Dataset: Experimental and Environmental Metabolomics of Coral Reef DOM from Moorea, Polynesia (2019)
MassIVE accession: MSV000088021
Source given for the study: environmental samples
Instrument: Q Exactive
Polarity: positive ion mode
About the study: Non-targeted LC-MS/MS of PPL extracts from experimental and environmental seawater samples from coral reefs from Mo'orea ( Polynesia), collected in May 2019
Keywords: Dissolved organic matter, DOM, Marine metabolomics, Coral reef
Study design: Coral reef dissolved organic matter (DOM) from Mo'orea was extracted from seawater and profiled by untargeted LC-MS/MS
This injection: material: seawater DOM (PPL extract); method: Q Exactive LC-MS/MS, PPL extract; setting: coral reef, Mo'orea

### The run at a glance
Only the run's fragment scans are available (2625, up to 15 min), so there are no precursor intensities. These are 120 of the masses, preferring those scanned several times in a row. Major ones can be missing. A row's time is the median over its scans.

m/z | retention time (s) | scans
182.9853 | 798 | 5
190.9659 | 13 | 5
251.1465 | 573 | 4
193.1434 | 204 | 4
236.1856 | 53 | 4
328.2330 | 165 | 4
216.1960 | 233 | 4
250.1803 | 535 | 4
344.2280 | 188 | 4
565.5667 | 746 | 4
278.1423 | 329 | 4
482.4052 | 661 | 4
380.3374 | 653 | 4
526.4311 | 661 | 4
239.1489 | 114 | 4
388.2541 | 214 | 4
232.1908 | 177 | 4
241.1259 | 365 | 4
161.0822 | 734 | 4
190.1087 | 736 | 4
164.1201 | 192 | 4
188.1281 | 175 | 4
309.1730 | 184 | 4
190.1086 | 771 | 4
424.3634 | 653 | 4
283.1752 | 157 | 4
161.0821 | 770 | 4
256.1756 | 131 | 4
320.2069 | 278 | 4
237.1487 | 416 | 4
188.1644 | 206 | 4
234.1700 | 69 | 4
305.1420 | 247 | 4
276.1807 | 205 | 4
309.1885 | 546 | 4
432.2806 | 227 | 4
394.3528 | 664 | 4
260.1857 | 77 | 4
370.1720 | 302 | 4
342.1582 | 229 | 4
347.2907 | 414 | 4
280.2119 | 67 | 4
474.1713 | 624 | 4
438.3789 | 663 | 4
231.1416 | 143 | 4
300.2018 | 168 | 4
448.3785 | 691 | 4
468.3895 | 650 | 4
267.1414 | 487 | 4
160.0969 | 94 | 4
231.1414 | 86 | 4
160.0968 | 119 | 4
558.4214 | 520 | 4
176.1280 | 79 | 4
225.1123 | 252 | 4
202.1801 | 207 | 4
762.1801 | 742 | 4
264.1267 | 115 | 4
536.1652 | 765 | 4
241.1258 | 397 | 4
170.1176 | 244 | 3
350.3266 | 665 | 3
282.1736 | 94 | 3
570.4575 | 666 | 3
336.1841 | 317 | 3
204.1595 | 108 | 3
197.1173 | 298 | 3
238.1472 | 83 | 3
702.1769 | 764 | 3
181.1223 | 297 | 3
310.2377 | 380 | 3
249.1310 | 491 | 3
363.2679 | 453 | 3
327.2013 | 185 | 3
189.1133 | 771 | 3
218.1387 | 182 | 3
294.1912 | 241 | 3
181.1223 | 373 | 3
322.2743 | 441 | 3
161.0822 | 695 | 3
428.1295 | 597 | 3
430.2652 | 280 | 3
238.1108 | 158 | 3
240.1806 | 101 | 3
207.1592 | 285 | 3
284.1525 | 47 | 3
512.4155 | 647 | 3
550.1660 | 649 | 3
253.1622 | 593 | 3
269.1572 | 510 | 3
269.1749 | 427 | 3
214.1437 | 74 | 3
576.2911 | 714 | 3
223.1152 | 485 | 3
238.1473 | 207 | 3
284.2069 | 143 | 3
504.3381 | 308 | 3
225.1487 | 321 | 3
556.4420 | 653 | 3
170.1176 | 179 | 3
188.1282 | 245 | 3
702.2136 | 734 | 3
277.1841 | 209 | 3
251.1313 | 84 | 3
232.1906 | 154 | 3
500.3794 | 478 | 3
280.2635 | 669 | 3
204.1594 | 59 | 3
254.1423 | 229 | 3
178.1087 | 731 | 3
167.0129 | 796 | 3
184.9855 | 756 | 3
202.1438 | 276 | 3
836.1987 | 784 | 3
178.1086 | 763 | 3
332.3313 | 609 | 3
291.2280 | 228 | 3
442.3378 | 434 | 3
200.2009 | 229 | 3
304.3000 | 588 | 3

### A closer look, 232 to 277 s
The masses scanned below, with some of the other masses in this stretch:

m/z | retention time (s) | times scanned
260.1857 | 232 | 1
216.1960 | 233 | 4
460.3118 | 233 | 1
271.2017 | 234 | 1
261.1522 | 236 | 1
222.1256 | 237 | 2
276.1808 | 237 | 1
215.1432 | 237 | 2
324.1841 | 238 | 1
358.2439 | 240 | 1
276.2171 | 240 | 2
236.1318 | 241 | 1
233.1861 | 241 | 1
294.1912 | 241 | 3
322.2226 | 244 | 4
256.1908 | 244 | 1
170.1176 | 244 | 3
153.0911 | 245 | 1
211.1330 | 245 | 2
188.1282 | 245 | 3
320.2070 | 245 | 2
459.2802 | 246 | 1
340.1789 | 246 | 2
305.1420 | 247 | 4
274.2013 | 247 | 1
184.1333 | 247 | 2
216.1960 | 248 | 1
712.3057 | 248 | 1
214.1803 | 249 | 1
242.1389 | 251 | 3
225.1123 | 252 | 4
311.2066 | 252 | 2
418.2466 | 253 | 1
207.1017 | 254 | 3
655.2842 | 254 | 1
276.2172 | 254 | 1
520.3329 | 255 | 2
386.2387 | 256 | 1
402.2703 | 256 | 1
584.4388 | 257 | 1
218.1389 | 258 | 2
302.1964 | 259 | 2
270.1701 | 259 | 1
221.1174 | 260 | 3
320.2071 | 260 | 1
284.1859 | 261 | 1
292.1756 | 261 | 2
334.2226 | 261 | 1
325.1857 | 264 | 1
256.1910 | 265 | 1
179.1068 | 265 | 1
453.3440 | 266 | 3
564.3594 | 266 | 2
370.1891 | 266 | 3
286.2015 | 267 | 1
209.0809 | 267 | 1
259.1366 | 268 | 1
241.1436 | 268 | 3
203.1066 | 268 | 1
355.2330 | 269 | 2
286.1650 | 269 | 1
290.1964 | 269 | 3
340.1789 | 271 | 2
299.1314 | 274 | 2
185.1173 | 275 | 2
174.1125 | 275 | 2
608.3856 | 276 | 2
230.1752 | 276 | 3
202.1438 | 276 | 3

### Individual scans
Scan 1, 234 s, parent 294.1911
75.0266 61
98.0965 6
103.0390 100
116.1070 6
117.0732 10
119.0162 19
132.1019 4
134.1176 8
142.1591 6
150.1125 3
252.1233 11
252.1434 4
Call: Low-mass fragments fit 142.1591 C9H20N+, 134.1176 C6H16NO2+, 116.1070 C6H14NO+, 103.0390 C4H7O3+, 98.0965 C6H12N+. No confident formula. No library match.

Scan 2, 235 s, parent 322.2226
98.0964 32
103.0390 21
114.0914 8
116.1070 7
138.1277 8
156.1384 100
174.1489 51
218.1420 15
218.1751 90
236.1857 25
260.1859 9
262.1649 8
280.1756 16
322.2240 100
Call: Composition C15H32NO6+; not identified further. Confidence 0.96.
Peaks: 98.0964: C6H12N+ | 103.0390: C4H7O3+ | 114.0914: C6H12NO+ | 116.1070: C6H14NO+ | 138.1277: C9H16N+ | 156.1384: C9H18NO+ | 174.1489: C9H20NO2+ | 218.1751: C11H24NO3+ | 236.1857: C11H26NO4+ loss of C4H6O2 | 260.1859: C13H26NO4+ loss of C2H6O2 | 262.1649: C12H24NO5+ loss of C3H8O | 280.1756: C12H26NO6+ loss of C3H6 | 322.2240: C15H32NO6+ precursor

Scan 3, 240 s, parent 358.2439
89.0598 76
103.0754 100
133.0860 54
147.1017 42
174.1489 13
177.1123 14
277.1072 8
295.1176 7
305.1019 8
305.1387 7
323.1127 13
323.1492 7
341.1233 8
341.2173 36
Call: Tentatively COCCOCCOCCOCCOCCOCCOCCO or a related isomer (C15H32O8, [M+NH4]+). Confidence 0.51.
Structure candidates for C15H32O8 [M+NH4]+, most likely first: COCCOCCOCCOCCOCCOCCOCCO: 0.40 | other: 0.60
Peaks: 89.0598: C4H9O2+ | 103.0754: C5H11O2+ | 133.0860: C6H13O3+ | 147.1017: C7H15O3+ | 174.1489: C9H20NO2+ | 177.1123: C8H17O4+ | 341.2173: C15H33O8+ loss of NH3

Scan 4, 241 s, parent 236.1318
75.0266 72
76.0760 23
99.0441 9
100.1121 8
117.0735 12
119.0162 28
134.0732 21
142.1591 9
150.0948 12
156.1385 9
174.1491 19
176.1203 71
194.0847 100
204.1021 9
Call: Losses from the precursor: C3H6 to 194.0847. Low-mass fragments fit 174.1491 C9H20NO2+, 156.1385 C9H18NO+, 142.1591 C9H20N+, 100.1121 C6H14N+, 76.0760 C3H10NO+. No confident formula. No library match.

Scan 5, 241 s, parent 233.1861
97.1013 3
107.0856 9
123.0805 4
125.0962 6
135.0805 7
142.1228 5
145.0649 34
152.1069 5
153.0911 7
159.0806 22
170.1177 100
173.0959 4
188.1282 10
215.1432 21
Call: C11H25N2O3+; most likely C11H21NO3 as [M+NH4]+. No structure assigned. Confidence 0.81.
Structure candidates for C11H21NO3 [M+NH4]+, most likely first: ethyl 9-amino-9-oxononanoate, CCOC(=O)CCCCCCCC(N)=O: 0.11 | other: 0.89
Peaks: 107.0856: C8H11+ | 123.0805: C8H11O+ | 125.0962: C8H13O+ | 142.1228: C8H16NO+ loss of C3H9NO2 | 152.1069: C9H14NO+ | 170.1177: C9H16NO2+ | 188.1282: C9H18NO3+ loss of C2H7N

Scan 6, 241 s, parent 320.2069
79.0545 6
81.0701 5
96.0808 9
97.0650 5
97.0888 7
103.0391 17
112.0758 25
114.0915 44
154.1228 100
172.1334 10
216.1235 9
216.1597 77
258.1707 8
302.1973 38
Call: Tentative composition C15H30NO6+. Confidence 0.84.
Peaks: 79.0545: C6H7+ | 81.0701: C6H9+ | 96.0808: C6H10N+ | 97.0650: C6H9O+ | 103.0391: C4H7O3+ | 112.0758: C6H10NO+ | 114.0915: C6H12NO+ | 154.1228: C9H16NO+ | 172.1334: C9H18NO2+ | 216.1235: C10H18NO4+ | 216.1597: C11H22NO3+ | 258.1707: C13H24NO4+ loss of C2H6O2 | 302.1973: C15H28NO5+ loss of H2O

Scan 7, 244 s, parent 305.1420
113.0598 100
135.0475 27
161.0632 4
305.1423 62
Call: Tentative composition C14H25O5S+. Confidence 0.76.
Peaks: 113.0598: C6H9O2+ | 135.0475: C5H11O2S+ | 305.1423: C14H25O5S+ precursor

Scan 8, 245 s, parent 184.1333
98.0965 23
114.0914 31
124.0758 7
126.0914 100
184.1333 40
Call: Composition C10H18NO2+; not identified further. Confidence 1.00.
Peaks: 98.0965: C6H12N+ loss of C4H6O2 | 114.0914: C6H12NO+ loss of C4H6O | 124.0758: C7H10NO+ loss of C3H8O | 126.0914: C7H12NO+ loss of C3H6O | 184.1333: C10H18NO2+ precursor

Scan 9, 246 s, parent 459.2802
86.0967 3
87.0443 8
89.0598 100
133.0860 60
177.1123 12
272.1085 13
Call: [M+H]+ of C20H42O11, probably decaethylene glycol, OCCOCCOCCOCCOCCOCCOCCOCCOCCOCCO. Confidence 0.89.
Structure candidates for C20H42O11 [M+H]+, most likely first: decaethylene glycol, OCCOCCOCCOCCOCCOCCOCCOCCOCCOCCO: 0.89 | other: 0.11
Peaks: 87.0443: C4H7O2+ | 89.0598: C4H9O2+ | 133.0860: C6H13O3+ | 177.1123: C8H17O4+

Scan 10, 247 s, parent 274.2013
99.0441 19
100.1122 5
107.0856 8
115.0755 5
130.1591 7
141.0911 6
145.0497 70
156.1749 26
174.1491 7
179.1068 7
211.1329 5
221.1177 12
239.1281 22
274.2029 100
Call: Tentative composition C14H28NO4+. Confidence 0.75.
Peaks: 99.0441: C5H7O2+ | 100.1122: C6H14N+ | 107.0856: C8H11+ | 115.0755: C6H11O2+ | 130.1591: C8H20N+ | 141.0911: C8H13O2+ | 145.0497: C6H9O4+ | 156.1749: C10H22N+ | 174.1491: C9H20NO2+ | 179.1068: C11H15O2+ | 211.1329: C12H19O3+ | 274.2029: C14H28NO4+ precursor

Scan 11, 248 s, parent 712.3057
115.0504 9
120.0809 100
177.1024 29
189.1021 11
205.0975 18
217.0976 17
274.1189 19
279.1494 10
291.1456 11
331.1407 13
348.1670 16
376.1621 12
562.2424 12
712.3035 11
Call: C32H42N9O10+; most likely C32H41N9O10 as [M+H]+. No structure assigned. Confidence 0.97.
Peaks: 115.0504: C4H7N2O2+ | 120.0809: C8H10N+ | 177.1024: C10H13N2O+ | 189.1021: C11H13N2O+ | 205.0975: C11H13N2O2+ | 217.0976: C12H13N2O2+ | 274.1189: C14H16N3O3+ | 279.1494: C18H19N2O+ | 291.1456: C14H19N4O3+ | 712.3035: C32H42N9O10+ precursor

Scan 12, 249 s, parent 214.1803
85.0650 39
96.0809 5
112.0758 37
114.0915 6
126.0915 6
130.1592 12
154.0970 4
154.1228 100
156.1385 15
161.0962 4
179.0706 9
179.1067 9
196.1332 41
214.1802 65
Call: C12H24NO2+; most likely C12H23NO2 as [M+H]+. No structure assigned. Confidence 0.86.
Peaks: 85.0650: C5H9O+ | 96.0809: C6H10N+ | 112.0758: C6H10NO+ | 114.0915: C6H12NO+ | 126.0915: C7H12NO+ loss of C5H12O | 130.1592: C8H20N+ loss of C4H4O2 | 154.1228: C9H16NO+ loss of C3H8O | 156.1385: C9H18NO+ loss of C3H6O | 214.1802: C12H24NO2+ precursor

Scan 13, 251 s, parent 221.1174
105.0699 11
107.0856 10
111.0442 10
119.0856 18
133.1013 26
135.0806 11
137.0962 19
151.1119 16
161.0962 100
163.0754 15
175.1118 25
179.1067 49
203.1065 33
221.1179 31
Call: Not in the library, but it fragments like Eremofortin B (CC(C)=C1CC2(C)C(=CC1=O)C1OC1C(O)C2C) offset by -28.0313 = -C2H4. Ion C13H17O3+, neutral C13H16O3. Treat the relationship as a lead only.
Peaks: 105.0699: C8H9+ | 107.0856: C8H11+ | 119.0856: C9H11+ | 133.1013: C10H13+ loss of C3H4O3 | 135.0806: C9H11O+ loss of C4H6O2 | 137.0962: C9H13O+ loss of C4H4O2 | 151.1119: C10H15O+ loss of C3H2O2 | 161.0962: C11H13O+ loss of C2H4O2 | 163.0754: C10H11O2+ loss of C3H6O | 175.1118: C12H15O+ loss of CH2O2 | 179.1067: C11H15O2+ loss of C2H2O | 203.1065: C13H15O2+ loss of H2O | 221.1179: C13H17O3+ precursor

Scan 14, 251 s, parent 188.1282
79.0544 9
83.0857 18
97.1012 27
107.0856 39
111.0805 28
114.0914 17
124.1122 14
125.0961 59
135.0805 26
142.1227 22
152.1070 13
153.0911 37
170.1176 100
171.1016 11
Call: Tentatively 9-amino-9-oxononanoic acid, NC(=O)CCCCCCCC(=O)O (C9H17NO3, [M+H]+). Confidence 0.53. Class: Fatty Acyls.
Structure candidates for C9H17NO3 [M+H]+, most likely first: 9-amino-9-oxononanoic acid, NC(=O)CCCCCCCC(=O)O: 0.53 | 8-amino-7-oxononanoic acid, CC(N)C(=O)CCCCCC(=O)O: 0.07 | 8-amino-2-methyl-8-oxooctanoic acid, CC(CCCCCC(N)=O)C(=O)O: 0.05 | other: 0.35
Peaks: 79.0544: C6H7+ | 83.0857: C6H11+ | 97.1012: C7H13+ loss of C2H5NO3 | 107.0856: C8H11+ | 111.0805: C7H11O+ loss of C2H7NO2 | 114.0914: C6H12NO+ loss of C3H6O2 | 124.1122: C8H14N+ loss of CH2O2 + H2O | 125.0961: C8H13O+ loss of CH5NO2 | 135.0805: C9H11O+ loss of 2 H2O + NH3 | 142.1227: C8H16NO+ loss of CH2O2 | 152.1070: C9H14NO+ loss of 2 H2O | 153.0911: C9H13O2+ loss of H2O + NH3 | 170.1176: C9H16NO2+ loss of H2O | 171.1016: C9H15O3+ loss of NH3

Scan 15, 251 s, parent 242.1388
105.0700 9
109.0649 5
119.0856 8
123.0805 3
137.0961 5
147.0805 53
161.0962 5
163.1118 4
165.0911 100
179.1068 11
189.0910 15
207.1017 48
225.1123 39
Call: Composition C12H20NO4+; not identified further. Confidence 1.00.
Peaks: 105.0700: C8H9+ | 109.0649: C7H9O+ | 119.0856: C9H11+ | 137.0961: C9H13O+ | 147.0805: C10H11O+ | 161.0962: C11H13O+ | 165.0911: C10H13O2+ loss of C2H7NO2 | 179.1068: C11H15O2+ loss of CH5NO2 | 189.0910: C12H13O2+ loss of 2 H2O + NH3 | 207.1017: C12H15O3+ loss of H2O + NH3 | 225.1123: C12H17O4+ loss of NH3

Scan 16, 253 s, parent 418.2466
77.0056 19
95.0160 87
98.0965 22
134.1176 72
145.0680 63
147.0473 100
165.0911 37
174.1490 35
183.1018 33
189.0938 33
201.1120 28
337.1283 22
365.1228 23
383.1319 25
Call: Low-mass fragments fit 174.1490 C9H20NO2+, 134.1176 C6H16NO2+, 98.0965 C6H12N+. No confident formula. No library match.

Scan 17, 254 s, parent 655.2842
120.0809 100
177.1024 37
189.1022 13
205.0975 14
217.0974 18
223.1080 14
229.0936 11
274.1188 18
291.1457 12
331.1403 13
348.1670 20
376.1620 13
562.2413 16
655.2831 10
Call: C30H39N8O9+; most likely C30H38N8O9 as [M+H]+. No structure assigned. Confidence 0.98.
Peaks: 120.0809: C8H10N+ | 177.1024: C10H13N2O+ | 189.1022: C11H13N2O+ | 205.0975: C11H13N2O2+ | 217.0974: C12H13N2O2+ | 223.1080: C11H15N2O3+ | 274.1188: C14H16N3O3+ | 291.1457: C14H19N4O3+ | 331.1403: C16H19N4O4+ | 348.1670: C16H22N5O4+ | 376.1620: C17H22N5O5+ | 562.2413: C28H32N7O6+ loss of C2H7NO3 | 655.2831: C30H39N8O9+ precursor

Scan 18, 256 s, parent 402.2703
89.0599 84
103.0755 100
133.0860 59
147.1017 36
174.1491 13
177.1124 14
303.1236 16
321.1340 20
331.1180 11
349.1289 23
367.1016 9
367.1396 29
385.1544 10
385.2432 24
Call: Tentatively COCCOCCOCCOCCOCCOCCOCCOCCO or a related isomer (C17H36O9, [M+NH4]+). Confidence 0.52.
Structure candidates for C17H36O9 [M+NH4]+, most likely first: COCCOCCOCCOCCOCCOCCOCCOCCO: 0.35 | other: 0.65
Peaks: 89.0599: C4H9O2+ | 103.0755: C5H11O2+ | 133.0860: C6H13O3+ | 147.1017: C7H15O3+ | 174.1491: C9H20NO2+ | 177.1124: C8H17O4+ | 385.2432: C17H37O9+ loss of NH3

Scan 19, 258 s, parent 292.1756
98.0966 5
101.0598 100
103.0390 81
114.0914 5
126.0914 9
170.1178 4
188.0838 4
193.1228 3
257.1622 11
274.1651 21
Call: Tentative composition C13H26NO6+. Confidence 0.84.
Peaks: 98.0966: C6H12N+ | 101.0598: C5H9O2+ | 103.0390: C4H7O3+ | 114.0914: C6H12NO+ | 126.0914: C7H12NO+ | 274.1651: C13H24NO5+ loss of H2O

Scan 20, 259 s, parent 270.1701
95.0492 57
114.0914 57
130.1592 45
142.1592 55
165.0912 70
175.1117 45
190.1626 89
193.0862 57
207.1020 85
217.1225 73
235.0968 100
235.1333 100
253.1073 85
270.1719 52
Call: Tentative composition C14H24NO4+. Confidence 0.82.
Peaks: 95.0492: C6H7O+ | 165.0912: C10H13O2+ | 175.1117: C12H15O+ | 193.0862: C11H13O3+ | 207.1020: C12H15O3+ | 217.1225: C14H17O2+ loss of 2 H2O + NH3 | 235.1333: C14H19O3+ loss of H2O + NH3 | 270.1719: C14H24NO4+ precursor

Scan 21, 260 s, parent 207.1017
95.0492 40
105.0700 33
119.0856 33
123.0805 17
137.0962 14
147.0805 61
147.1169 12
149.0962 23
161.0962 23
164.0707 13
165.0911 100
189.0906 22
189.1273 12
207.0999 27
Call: Composition C12H15O3+; not identified further. Confidence 1.00.
Peaks: 95.0492: C6H7O+ | 105.0700: C8H9+ | 119.0856: C9H11+ loss of C3H4O3 | 123.0805: C8H11O+ loss of C4H4O2 | 137.0962: C9H13O+ loss of C3H2O2 | 147.0805: C10H11O+ loss of C2H4O2 | 149.0962: C10H13O+ loss of C2H2O2 | 161.0962: C11H13O+ loss of CH2O2 | 165.0911: C10H13O2+ loss of C2H2O | 189.0906: C12H13O2+ loss of H2O | 207.0999: C12H15O3+ precursor

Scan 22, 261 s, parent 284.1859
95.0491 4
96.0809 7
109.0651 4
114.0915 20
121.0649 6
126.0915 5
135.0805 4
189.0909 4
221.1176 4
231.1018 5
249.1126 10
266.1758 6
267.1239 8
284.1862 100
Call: Tentative composition C15H26NO4+. Confidence 0.72.
Peaks: 95.0491: C6H7O+ | 96.0809: C6H10N+ | 109.0651: C7H9O+ | 114.0915: C6H12NO+ | 121.0649: C8H9O+ | 126.0915: C7H12NO+ | 135.0805: C9H11O+ | 189.0909: C12H13O2+ | 221.1176: C13H17O3+ | 266.1758: C15H24NO3+ loss of H2O | 284.1862: C15H26NO4+ precursor

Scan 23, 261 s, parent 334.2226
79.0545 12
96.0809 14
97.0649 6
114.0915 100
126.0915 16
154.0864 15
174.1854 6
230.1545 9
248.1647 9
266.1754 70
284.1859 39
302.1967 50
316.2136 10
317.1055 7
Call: C16H32NO6+; most likely C16H31NO6 as [M+H]+. No structure assigned. Confidence 0.90.
Peaks: 79.0545: C6H7+ | 96.0809: C6H10N+ | 97.0649: C6H9O+ | 114.0915: C6H12NO+ | 126.0915: C7H12NO+ | 154.0864: C8H12NO2+ | 174.1854: C10H24NO+ | 230.1545: C15H20NO+ | 248.1647: C15H22NO2+ | 266.1754: C15H24NO3+ | 284.1859: C15H26NO4+ | 302.1967: C15H28NO5+ loss of CH4O

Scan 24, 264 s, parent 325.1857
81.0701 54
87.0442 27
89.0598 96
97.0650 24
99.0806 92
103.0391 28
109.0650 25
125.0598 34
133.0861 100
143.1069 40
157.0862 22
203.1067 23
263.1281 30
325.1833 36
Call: C14H29O8+; most likely C14H28O8 as [M+H]+. No structure assigned. Confidence 0.72.
Peaks: 81.0701: C6H9+ | 87.0442: C4H7O2+ | 89.0598: C4H9O2+ | 97.0650: C6H9O+ | 99.0806: C6H11O+ | 103.0391: C4H7O3+ | 109.0650: C7H9O+ | 125.0598: C7H9O2+ | 133.0861: C6H13O3+ | 143.1069: C8H15O2+ | 157.0862: C8H13O3+ | 325.1833: C14H29O8+ precursor

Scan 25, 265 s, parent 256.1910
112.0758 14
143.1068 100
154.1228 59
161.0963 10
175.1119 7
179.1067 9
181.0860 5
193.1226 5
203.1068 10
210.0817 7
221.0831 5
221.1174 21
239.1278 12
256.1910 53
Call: Tentative composition C14H26NO3+. This ion alone may not settle the call. Confidence 0.57.
Peaks: 112.0758: C6H10NO+ | 143.1068: C8H15O2+ | 154.1228: C9H16NO+ | 161.0963: C11H13O+ | 175.1119: C12H15O+ | 179.1067: C11H15O2+ | 193.1226: C12H17O2+ | 256.1910: C14H26NO3+ precursor

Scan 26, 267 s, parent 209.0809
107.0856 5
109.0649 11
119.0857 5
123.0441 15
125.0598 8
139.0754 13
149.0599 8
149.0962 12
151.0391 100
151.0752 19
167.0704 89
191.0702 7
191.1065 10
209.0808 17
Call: Composition C11H13O4+; not identified further. Confidence 1.00.
Peaks: 107.0856: C8H11+ | 109.0649: C7H9O+ | 119.0857: C9H11+ loss of C2H2O4 | 123.0441: C7H7O2+ loss of C4H6O2 | 125.0598: C7H9O2+ loss of C4H4O2 | 139.0754: C8H11O2+ loss of C3H2O2 | 149.0599: C9H9O2+ loss of C2H4O2 | 151.0391: C8H7O3+ loss of C3H6O | 151.0752: C9H11O2+ loss of C2H2O2 | 167.0704: C9H11O3+ loss of C2H2O | 191.0702: C11H11O3+ loss of H2O | 209.0808: C11H13O4+ precursor

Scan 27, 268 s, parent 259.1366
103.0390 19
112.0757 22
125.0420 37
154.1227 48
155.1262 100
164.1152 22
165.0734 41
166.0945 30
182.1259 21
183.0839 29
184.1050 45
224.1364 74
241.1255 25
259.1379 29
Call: Losses from the precursor: H2O to 241.1255, C2H5NO2 to 184.1050. Low-mass fragments fit 103.0390 C4H7O3+. No confident formula. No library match.

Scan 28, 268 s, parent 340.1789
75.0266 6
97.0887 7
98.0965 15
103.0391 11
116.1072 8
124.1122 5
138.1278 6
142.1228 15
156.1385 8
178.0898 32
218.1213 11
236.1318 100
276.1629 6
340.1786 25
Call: Tentative composition C14H30NO6S+. This ion alone may not settle the call. Confidence 0.75.
Peaks: 75.0266: C3H7S+ | 98.0965: C6H12N+ | 103.0391: C4H7O3+ | 116.1072: C6H14NO+ | 124.1122: C8H14N+ | 138.1278: C9H16N+ | 142.1228: C8H16NO+ | 156.1385: C9H18NO+ | 178.0898: C7H16NO2S+ | 218.1213: C10H20NO2S+ | 236.1318: C10H22NO3S+ | 276.1629: C13H26NO3S+ loss of CH2O2 + H2O | 340.1786: C14H30NO6S+ precursor

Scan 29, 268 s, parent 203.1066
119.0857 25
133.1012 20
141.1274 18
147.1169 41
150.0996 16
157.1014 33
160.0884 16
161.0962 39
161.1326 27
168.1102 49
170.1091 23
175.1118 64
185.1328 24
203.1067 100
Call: Composition C13H15O2+; not identified further. Confidence 1.00.
Peaks: 119.0857: C9H11+ loss of C4H4O2 | 133.1012: C10H13+ loss of C3H2O2 | 147.1169: C11H15+ loss of C2O2 | 157.1014: C12H13+ loss of CH2O2 | 160.0884: C11H12O+• | 161.0962: C11H13O+ loss of C2H2O | 175.1118: C12H15O+ loss of CO | 203.1067: C13H15O2+ precursor

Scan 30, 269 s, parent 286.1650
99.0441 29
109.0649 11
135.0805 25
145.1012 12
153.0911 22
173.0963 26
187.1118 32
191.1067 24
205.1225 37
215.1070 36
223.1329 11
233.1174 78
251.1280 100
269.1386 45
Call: Composition C14H24NO5+; not identified further. Confidence 1.00.
Peaks: 99.0441: C5H7O2+ | 109.0649: C7H9O+ | 135.0805: C9H11O+ | 145.1012: C11H13+ | 153.0911: C9H13O2+ | 173.0963: C12H13O+ | 187.1118: C13H15O+ | 191.1067: C12H15O2+ | 205.1225: C13H17O2+ | 215.1070: C14H15O2+ | 223.1329: C13H19O3+ loss of CH5NO2 | 233.1174: C14H17O3+ loss of 2 H2O + NH3 | 251.1280: C14H19O4+ loss of H2O + NH3 | 269.1386: C14H21O5+ loss of NH3

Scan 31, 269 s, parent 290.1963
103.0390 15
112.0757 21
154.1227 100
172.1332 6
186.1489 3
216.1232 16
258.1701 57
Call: Tentative composition C14H28NO5+. Confidence 0.53.
Peaks: 103.0390: C4H7O3+ | 112.0757: C6H10NO+ | 154.1227: C9H16NO+ | 172.1332: C9H18NO2+ | 216.1232: C10H18NO4+ loss of C4H10O | 258.1701: C13H24NO4+ loss of CH4O

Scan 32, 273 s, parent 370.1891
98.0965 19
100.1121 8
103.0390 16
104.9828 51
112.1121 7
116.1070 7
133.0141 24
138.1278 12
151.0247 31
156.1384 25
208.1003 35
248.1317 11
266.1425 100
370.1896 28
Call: Low-mass fragments fit 156.1384 C9H18NO+, 138.1278 C9H16N+, 116.1070 C6H14NO+, 112.1121 C7H14N+, 103.0390 C4H7O3+, 100.1121 C6H14N+, 98.0965 C6H12N+. No confident formula. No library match.

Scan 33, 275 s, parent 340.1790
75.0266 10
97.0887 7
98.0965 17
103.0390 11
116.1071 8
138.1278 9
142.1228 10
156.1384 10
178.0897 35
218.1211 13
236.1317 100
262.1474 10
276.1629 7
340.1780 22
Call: Tentative composition C14H30NO6S+. This ion alone may not settle the call. Confidence 0.84.
Peaks: 75.0266: C3H7S+ | 98.0965: C6H12N+ | 103.0390: C4H7O3+ | 116.1071: C6H14NO+ | 138.1278: C9H16N+ | 142.1228: C8H16NO+ | 156.1384: C9H18NO+ | 178.0897: C7H16NO2S+ | 218.1211: C10H20NO2S+ | 236.1317: C10H22NO3S+ | 262.1474: C12H24NO3S+ loss of C2H6O3 | 276.1629: C13H26NO3S+ loss of CH2O2 + H2O | 340.1780: C14H30NO6S+ precursor

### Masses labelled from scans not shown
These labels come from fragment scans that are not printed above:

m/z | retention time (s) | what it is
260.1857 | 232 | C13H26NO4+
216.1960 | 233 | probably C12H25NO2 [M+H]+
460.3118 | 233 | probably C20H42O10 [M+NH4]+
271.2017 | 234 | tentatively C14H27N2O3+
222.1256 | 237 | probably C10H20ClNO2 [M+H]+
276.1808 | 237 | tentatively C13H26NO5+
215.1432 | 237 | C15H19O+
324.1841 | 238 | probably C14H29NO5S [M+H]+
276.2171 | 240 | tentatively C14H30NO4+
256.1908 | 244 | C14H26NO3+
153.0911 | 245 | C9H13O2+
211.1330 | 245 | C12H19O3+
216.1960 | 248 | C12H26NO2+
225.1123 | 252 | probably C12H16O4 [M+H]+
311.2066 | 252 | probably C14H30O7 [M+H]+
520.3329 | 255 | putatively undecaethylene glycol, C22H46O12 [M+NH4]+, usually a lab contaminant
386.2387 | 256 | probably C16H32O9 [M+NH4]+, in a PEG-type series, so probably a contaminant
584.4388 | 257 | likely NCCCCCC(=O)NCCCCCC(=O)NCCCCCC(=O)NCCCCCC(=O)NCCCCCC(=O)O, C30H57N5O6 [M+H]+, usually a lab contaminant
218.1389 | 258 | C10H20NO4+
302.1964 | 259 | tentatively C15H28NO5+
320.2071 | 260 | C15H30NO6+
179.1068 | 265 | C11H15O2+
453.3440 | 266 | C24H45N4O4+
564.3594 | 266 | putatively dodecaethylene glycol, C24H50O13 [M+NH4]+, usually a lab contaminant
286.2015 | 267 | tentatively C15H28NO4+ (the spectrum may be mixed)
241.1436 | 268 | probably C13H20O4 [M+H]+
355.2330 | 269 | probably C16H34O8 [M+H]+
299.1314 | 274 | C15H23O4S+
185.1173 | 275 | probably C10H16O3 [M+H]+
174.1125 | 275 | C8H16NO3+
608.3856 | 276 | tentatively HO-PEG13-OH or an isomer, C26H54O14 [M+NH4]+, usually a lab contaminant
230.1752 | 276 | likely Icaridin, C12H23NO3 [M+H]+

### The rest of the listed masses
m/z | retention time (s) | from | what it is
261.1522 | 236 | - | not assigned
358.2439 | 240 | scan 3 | tentatively COCCOCCOCCOCCOCCOCCOCCO or an isomer, C15H32O8 [M+NH4]+, usually a lab contaminant
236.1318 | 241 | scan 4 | not assigned
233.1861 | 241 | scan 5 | probably C11H21NO3 [M+NH4]+
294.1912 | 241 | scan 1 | not assigned
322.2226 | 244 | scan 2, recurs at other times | C15H32NO6+ (perhaps background, or a peak's tail)
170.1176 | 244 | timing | probably [M+H-H2O]+ of the molecule that gives 188.1282 (tentatively 9-amino-9-oxononanoic acid)
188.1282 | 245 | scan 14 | tentatively 9-amino-9-oxononanoic acid, C9H17NO3 [M+H]+
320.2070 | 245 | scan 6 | tentatively C15H30NO6+
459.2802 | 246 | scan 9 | likely decaethylene glycol, C20H42O11 [M+H]+, usually a lab contaminant
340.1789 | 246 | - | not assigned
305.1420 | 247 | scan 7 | tentatively C14H25O5S+
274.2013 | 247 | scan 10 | tentatively C14H28NO4+
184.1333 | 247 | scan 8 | C10H18NO2+
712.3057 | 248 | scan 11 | probably C32H41N9O10 [M+H]+
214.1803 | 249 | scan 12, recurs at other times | probably C12H23NO2 [M+H]+ (perhaps background, or a peak's tail)
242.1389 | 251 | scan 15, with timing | probably [M+NH4]+ of the molecule that gives 225.1123 (C12H16O4)
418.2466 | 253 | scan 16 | not assigned
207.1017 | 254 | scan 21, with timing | probably [M+H-H2O]+ of the molecule that gives 225.1123 (C12H16O4)
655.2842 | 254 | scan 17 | probably C30H38N8O9 [M+H]+
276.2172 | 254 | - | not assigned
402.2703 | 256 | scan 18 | tentatively COCCOCCOCCOCCOCCOCCOCCOCCO or an isomer, C17H36O9 [M+NH4]+, usually a lab contaminant
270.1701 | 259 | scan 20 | tentatively C14H24NO4+
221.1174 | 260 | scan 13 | C13H17O3+
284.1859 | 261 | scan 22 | tentatively C15H26NO4+
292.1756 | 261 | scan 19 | tentatively C13H26NO6+
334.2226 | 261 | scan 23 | probably C16H31NO6 [M+H]+
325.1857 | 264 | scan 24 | probably C14H28O8 [M+H]+
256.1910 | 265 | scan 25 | tentatively C14H26NO3+
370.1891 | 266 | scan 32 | not assigned
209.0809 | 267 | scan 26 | C11H13O4+
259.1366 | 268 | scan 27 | not assigned
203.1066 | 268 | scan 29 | C13H15O2+
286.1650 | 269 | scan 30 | C14H24NO5+
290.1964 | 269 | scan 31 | tentatively C14H28NO5+
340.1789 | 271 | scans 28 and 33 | tentatively C14H30NO6S+
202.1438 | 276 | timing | probably [M+NH4]+ of the molecule that gives 185.1173 (C10H16O3)

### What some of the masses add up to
- At 245 s, 2 masses probably come from one molecule, tentatively 9-amino-9-oxononanoic acid (C9H17NO3): 188.1282 [M+H]+ and 170.1176 [M+H-H2O]+.
- At 252 s, 3 masses probably come from one molecule, C12H16O4: 225.1123 [M+H]+, 242.1389 [M+NH4]+ and 207.1017 [M+H-H2O]+.
- At 275 s, 2 masses probably come from one molecule, C10H16O3: 185.1173 [M+H]+ and 202.1438 [M+NH4]+.